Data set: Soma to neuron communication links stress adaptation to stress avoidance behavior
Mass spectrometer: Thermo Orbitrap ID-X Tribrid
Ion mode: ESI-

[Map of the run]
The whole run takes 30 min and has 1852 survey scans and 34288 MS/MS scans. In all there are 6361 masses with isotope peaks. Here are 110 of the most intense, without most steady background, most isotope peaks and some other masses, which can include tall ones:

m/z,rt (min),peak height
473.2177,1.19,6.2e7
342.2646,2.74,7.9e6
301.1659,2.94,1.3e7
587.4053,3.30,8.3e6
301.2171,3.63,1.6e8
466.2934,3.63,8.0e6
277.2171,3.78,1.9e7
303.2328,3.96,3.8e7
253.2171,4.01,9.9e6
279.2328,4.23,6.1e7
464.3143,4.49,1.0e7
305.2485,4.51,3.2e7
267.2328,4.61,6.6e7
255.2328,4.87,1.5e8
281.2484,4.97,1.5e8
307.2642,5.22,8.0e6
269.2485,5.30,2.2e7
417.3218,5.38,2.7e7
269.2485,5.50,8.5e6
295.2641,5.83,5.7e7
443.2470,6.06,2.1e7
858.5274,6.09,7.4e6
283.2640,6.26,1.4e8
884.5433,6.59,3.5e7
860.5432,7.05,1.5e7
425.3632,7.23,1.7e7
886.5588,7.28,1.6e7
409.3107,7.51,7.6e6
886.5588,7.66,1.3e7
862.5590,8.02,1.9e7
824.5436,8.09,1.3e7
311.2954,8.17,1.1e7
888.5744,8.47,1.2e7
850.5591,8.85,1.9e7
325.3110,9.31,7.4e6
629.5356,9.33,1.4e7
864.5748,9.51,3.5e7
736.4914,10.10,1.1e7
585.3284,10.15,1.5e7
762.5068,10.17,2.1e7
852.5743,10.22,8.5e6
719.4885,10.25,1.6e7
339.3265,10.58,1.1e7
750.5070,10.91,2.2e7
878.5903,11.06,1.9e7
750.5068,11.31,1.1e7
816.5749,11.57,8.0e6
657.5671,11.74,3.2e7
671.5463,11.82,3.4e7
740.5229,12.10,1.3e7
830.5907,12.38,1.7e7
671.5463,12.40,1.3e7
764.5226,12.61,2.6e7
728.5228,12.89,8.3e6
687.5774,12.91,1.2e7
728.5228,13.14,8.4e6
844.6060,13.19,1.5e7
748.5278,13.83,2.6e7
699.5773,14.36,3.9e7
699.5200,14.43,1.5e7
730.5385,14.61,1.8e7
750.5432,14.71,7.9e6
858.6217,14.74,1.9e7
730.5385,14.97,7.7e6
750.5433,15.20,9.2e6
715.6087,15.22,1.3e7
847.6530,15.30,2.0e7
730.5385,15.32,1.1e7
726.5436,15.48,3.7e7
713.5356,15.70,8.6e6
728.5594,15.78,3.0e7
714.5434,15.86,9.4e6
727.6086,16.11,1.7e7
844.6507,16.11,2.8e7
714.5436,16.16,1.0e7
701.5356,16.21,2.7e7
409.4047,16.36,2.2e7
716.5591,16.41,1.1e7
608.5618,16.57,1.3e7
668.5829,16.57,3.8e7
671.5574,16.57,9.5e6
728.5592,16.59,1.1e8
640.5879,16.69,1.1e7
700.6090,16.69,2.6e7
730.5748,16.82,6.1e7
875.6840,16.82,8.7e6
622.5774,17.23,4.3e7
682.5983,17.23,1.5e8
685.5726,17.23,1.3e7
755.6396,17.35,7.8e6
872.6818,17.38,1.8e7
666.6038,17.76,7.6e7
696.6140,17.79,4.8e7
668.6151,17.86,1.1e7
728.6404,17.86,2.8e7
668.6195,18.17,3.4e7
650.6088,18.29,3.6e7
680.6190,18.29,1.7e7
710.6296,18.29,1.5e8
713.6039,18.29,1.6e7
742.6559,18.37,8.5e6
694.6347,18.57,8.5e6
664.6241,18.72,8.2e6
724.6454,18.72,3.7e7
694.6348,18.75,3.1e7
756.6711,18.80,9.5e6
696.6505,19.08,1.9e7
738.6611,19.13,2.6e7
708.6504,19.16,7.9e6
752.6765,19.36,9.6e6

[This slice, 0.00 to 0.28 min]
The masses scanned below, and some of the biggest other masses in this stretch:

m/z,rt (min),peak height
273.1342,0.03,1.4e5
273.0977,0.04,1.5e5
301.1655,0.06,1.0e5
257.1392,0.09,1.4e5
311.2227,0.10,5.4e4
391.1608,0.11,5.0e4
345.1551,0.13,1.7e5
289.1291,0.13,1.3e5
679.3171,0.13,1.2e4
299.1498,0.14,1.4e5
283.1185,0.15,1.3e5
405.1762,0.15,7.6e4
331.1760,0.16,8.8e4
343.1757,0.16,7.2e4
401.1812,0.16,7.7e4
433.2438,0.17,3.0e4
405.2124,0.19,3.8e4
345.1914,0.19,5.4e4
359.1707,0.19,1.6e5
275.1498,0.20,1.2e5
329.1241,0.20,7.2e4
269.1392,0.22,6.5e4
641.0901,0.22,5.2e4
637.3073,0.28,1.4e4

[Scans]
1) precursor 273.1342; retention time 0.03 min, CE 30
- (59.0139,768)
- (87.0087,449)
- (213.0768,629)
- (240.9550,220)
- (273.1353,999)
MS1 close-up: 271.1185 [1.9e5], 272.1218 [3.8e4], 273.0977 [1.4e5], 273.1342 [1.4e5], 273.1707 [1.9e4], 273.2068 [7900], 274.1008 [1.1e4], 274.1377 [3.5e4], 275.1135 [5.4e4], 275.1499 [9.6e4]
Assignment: The ion is C13H21O6-. Confidence 0.91.
Peak formulas, by exact mass: 59.0139 = C2H3O2- | 87.0087 = C3H3O3- | 213.0768 = C10H13O5- | 273.1353 = C13H21O6- (precursor)

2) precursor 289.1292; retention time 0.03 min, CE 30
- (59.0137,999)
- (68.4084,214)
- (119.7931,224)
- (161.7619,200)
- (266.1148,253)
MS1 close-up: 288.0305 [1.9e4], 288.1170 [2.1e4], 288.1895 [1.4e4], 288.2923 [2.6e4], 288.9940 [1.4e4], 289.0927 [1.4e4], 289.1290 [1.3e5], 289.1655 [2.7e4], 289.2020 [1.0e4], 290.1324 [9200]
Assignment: The ion is C13H21O7-. This scan alone may not settle the call. Confidence 0.97.
Peak formulas, by exact mass: 59.0137 = C2H3O2-

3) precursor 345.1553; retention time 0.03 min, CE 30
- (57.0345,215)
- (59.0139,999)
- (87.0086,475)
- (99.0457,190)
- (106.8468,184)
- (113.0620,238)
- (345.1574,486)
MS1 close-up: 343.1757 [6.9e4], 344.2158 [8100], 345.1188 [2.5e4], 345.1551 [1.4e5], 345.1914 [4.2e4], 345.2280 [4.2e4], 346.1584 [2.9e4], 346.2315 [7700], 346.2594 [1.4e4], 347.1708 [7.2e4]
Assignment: The ion is C16H25O8-. Confidence 0.97.
Peak formulas, by exact mass: 57.0345 = C3H5O- | 59.0139 = C2H3O2- | 87.0086 = C3H3O3- | 99.0457 = C5H7O2- | 345.1574 = C16H25O8- (precursor)

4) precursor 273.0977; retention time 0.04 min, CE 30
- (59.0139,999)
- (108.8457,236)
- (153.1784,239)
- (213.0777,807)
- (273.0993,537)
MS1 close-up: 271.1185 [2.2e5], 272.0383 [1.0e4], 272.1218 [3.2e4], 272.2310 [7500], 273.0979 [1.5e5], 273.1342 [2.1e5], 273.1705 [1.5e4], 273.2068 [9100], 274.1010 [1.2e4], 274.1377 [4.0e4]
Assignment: The ion is C12H17O7-. Confidence 0.93.
Peak formulas, by exact mass: 59.0139 = C2H3O2- | 213.0777 = C10H13O5- | 273.0993 = C12H17O7- (precursor)

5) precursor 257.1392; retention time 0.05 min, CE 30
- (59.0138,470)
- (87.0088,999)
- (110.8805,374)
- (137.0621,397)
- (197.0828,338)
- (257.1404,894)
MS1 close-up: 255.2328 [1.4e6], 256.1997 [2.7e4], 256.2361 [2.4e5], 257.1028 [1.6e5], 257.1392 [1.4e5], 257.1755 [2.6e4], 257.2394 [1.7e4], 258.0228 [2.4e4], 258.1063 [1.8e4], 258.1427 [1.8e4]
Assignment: Best ion formula, uncertain: C13H21O5-. Confidence 0.85. The spectrum may be mixed.
Peak formulas, by exact mass: 59.0138 = C2H3O2- | 87.0088 = C3H3O3- | 197.0828 = C10H13O4- | 257.1404 = C13H21O5- (precursor)

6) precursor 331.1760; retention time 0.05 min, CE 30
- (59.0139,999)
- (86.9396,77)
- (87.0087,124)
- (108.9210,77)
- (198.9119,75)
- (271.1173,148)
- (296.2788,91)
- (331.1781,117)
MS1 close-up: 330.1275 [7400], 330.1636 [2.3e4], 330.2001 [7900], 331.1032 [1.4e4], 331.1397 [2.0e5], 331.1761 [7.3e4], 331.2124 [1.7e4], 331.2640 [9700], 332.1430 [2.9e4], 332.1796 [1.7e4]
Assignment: The ion is C16H27O7-. Confidence 0.98.
Peak formulas, by exact mass: 59.0139 = C2H3O2- | 87.0087 = C3H3O3- | 331.1781 = C16H27O7- (precursor)

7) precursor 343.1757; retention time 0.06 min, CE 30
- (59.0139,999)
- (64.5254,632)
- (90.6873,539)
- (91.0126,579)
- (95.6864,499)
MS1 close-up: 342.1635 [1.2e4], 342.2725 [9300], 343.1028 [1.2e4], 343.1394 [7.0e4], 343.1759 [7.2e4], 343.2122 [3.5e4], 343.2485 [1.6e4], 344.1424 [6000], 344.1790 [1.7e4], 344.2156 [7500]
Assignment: The ion is C17H27O7-. This scan alone may not settle the call. Some main peaks are unassigned, so the spectrum may be mixed. The spectrum may be mixed.

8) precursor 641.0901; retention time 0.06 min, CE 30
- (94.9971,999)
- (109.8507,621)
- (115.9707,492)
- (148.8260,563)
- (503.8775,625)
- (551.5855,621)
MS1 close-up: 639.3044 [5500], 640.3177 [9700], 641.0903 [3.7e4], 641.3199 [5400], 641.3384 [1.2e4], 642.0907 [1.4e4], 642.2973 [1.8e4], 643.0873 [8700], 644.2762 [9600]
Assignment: Likely inorganic or metal-containing ion. Confidence 0.65.

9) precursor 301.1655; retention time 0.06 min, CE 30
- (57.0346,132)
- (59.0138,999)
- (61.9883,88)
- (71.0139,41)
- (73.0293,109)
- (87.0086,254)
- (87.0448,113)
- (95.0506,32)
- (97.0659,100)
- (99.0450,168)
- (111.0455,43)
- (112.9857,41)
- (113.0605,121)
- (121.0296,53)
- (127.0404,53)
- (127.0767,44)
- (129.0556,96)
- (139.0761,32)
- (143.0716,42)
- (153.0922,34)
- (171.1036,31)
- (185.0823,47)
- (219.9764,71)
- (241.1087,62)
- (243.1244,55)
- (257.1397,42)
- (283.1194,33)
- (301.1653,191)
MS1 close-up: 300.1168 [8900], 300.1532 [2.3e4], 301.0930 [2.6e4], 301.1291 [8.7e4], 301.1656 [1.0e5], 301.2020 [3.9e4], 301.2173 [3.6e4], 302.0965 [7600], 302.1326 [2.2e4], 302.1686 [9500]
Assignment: The ion is C15H25O6-. Confidence 0.99.
Peak formulas, by exact mass: 57.0346 = C3H5O- | 59.0138 = C2H3O2- | 71.0139 = C3H3O2- | 73.0293 = C3H5O2- | 87.0086 = C3H3O3- | 87.0448 = C4H7O2- | 97.0659 = C6H9O- | 99.0450 = C5H7O2- | 111.0455 = C6H7O2- | 113.0605 = C6H9O2- | 121.0296 = C7H5O2- | 127.0404 = C6H7O3- | 127.0767 = C7H11O2- | 129.0556 = C6H9O3- | 143.0716 = C7H11O3- | 185.0823 = C9H13O4- | 241.1087 = C12H17O5- | 243.1244 = C12H19O5- | 257.1397 = C13H21O5- | 301.1653 = C15H25O6- (precursor)

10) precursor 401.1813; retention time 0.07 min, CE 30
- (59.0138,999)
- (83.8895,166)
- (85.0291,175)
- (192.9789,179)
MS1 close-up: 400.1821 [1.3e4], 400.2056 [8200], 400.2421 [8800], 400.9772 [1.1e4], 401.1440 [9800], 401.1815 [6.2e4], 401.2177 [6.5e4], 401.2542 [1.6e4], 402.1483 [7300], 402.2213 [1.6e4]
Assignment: The ion is C19H29O9-. Confidence 0.91.
Peak formulas, by exact mass: 59.0138 = C2H3O2- | 85.0291 = C4H5O2-

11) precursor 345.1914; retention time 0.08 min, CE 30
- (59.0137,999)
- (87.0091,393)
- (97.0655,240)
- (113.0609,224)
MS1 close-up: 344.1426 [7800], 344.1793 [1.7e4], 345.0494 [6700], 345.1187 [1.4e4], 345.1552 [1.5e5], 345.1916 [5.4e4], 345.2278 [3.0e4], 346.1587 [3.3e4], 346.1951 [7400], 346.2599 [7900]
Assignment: The ion is C17H29O7-. Confidence 0.97.
Peak formulas, by exact mass: 59.0137 = C2H3O2- | 87.0091 = C3H3O3- | 97.0655 = C6H9O- | 113.0609 = C6H9O2-

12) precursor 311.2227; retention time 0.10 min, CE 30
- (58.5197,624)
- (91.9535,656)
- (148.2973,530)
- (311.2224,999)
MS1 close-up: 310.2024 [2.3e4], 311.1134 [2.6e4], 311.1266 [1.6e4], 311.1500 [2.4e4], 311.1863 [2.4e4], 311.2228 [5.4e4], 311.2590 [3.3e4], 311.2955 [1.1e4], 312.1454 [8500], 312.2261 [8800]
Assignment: Best ion formula, uncertain: C18H31O4-. This scan alone may not settle the call. The spectrum may be mixed.

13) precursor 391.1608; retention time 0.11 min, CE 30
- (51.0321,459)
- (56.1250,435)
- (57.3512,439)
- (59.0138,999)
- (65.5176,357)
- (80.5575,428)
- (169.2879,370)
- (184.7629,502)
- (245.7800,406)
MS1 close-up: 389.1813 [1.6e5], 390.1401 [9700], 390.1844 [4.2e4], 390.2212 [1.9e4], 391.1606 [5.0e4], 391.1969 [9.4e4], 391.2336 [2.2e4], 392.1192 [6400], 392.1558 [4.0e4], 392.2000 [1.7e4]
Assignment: Best ion formula, uncertain: C17H27O10-. Another ion of the same compound would help confirm this. Some main peaks are unassigned, so the spectrum may be mixed. The spectrum may be mixed.

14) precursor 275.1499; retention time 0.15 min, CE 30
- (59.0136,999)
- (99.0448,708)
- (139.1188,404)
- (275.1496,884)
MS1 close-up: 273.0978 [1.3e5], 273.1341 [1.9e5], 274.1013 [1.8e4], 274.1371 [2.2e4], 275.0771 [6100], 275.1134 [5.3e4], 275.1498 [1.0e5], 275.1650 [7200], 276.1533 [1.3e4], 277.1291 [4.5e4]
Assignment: The ion is C13H23O6-. Confidence 0.93.
Peak formulas, by exact mass: 59.0136 = C2H3O2- | 99.0448 = C5H7O2- | 275.1496 = C13H23O6- (precursor)

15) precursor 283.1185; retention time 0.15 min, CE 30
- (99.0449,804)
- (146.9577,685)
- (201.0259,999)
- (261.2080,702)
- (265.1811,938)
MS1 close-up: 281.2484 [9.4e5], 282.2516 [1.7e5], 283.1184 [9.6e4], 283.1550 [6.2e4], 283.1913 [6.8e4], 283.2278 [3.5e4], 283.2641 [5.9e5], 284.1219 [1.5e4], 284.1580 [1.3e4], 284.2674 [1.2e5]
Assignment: The ion is C14H19O6-. This scan alone may not settle the call. The spectrum may be mixed.

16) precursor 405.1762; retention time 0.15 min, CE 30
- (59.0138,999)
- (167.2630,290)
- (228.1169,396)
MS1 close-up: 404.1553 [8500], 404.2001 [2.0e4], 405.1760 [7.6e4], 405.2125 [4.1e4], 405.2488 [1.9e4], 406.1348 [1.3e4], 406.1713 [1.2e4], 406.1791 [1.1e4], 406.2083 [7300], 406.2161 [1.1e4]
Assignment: The ion is C18H29O10-. Another ion of the same compound would help confirm this. Confidence 0.95.
Peak formulas, by exact mass: 59.0138 = C2H3O2-

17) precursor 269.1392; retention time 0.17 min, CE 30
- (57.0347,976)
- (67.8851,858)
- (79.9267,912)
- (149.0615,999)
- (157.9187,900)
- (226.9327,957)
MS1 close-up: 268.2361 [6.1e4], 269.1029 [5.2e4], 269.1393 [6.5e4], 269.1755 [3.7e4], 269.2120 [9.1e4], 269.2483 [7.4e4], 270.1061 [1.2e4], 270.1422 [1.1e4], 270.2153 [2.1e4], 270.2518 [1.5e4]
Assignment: Best ion formula, uncertain: C14H21O5-. The spectrum may be mixed.

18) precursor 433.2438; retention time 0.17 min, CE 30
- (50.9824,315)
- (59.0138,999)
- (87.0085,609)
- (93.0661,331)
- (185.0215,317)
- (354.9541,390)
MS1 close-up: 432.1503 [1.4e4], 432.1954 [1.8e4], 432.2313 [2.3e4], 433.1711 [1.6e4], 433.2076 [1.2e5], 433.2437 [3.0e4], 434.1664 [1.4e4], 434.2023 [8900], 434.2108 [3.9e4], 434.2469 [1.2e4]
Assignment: The ion is C21H37O9-. Another ion of the same compound would help confirm this. Confidence 0.92.
Peak formulas, by exact mass: 59.0138 = C2H3O2- | 87.0085 = C3H3O3-

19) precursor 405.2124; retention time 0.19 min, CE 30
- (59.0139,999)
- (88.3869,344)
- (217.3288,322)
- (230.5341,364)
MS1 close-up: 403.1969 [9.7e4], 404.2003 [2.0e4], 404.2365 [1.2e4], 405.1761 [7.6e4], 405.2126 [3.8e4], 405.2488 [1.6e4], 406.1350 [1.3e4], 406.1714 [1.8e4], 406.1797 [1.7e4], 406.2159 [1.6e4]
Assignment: Best ion formula, uncertain: C19H33O9-. Another ion of the same compound would help confirm this. Some main peaks are unassigned, so the spectrum may be mixed. The spectrum may be mixed.

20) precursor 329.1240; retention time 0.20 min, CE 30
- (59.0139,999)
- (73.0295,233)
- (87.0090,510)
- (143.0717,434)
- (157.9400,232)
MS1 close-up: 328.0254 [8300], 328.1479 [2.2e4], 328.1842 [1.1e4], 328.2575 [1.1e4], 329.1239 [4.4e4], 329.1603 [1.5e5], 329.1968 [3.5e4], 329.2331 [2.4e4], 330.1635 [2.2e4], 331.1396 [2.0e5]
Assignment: The ion is C15H21O8-. Confidence 0.90.
Peak formulas, by exact mass: 59.0139 = C2H3O2- | 73.0295 = C3H5O2- | 87.0090 = C3H3O3- | 143.0717 = C7H11O3-

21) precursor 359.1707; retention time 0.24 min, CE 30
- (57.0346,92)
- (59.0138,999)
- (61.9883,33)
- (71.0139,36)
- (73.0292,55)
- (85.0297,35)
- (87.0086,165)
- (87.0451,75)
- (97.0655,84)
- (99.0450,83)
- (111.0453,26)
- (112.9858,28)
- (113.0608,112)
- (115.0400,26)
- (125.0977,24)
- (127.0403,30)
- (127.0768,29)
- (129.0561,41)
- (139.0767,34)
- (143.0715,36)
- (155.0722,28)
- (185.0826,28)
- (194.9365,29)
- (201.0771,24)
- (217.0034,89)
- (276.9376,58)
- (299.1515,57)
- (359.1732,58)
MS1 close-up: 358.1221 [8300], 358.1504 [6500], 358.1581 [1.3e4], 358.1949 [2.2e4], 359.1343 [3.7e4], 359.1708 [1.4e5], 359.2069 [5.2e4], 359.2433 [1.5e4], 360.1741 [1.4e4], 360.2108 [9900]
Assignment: The ion is C17H27O8-. Confidence 0.99.
Peak formulas, by exact mass: 57.0346 = C3H5O- | 59.0138 = C2H3O2- | 73.0292 = C3H5O2- | 87.0086 = C3H3O3- | 87.0451 = C4H7O2- | 97.0655 = C6H9O- | 99.0450 = C5H7O2- | 113.0608 = C6H9O2- | 129.0561 = C6H9O3- | 359.1732 = C17H27O8- (precursor)

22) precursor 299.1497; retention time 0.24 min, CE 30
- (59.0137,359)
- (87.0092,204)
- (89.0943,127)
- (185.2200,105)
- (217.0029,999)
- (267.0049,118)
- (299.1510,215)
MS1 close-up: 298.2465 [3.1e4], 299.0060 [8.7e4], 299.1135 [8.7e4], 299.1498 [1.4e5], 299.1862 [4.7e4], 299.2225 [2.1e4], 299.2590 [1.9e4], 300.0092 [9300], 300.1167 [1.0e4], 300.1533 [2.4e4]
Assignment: Best ion formula, uncertain: C15H23O6-. Another ion of the same compound would help confirm this. Some main peaks are unassigned, so the spectrum may be mixed. The spectrum may be mixed.

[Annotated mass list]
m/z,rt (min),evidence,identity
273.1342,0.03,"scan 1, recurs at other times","C13H21O6- (perhaps background, or a peak's tail)"
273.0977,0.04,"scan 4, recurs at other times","C12H17O7- (perhaps background, or a peak's tail)"
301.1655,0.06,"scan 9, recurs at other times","C15H25O6- (perhaps background, or a peak's tail)"
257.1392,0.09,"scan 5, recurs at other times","tentatively C13H21O5- (the spectrum may be mixed) (perhaps background, or a peak's tail)"
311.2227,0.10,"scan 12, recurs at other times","tentatively C18H31O4- (the spectrum may be mixed) (perhaps background, or a peak's tail)"
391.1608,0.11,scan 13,tentatively C17H27O10- (the spectrum may be mixed)
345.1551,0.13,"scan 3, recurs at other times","C16H25O8- (perhaps background, or a peak's tail)"
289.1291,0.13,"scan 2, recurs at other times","probably C13H21O7- (perhaps background, or a peak's tail)"
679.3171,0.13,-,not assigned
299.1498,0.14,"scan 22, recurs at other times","tentatively C15H23O6- (the spectrum may be mixed) (perhaps background, or a peak's tail)"
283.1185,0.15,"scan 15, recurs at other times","probably C14H19O6- (the spectrum may be mixed) (perhaps background, or a peak's tail)"
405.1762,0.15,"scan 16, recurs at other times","probably C18H29O10- (perhaps background, or a peak's tail)"
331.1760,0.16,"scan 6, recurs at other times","C16H27O7- (perhaps background, or a peak's tail)"
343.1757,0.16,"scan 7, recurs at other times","probably C17H27O7- (the spectrum may be mixed) (perhaps background, or a peak's tail)"
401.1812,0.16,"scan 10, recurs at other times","C19H29O9- (perhaps background, or a peak's tail)"
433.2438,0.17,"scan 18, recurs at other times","probably C21H37O9- (perhaps background, or a peak's tail)"
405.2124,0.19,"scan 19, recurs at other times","tentatively C19H33O9- (the spectrum may be mixed) (perhaps background, or a peak's tail)"
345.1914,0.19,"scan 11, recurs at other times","C17H29O7- (perhaps background, or a peak's tail)"
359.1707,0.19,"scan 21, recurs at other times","C17H27O8- (perhaps background, or a peak's tail)"
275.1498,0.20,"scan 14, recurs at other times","C13H23O6- (perhaps background, or a peak's tail)"
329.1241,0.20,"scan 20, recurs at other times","C15H21O8- (perhaps background, or a peak's tail)"
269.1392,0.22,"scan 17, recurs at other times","tentatively C14H21O5- (the spectrum may be mixed) (perhaps background, or a peak's tail)"
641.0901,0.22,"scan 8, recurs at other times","probably an inorganic or metal-containing ion (perhaps background, or a peak's tail)"
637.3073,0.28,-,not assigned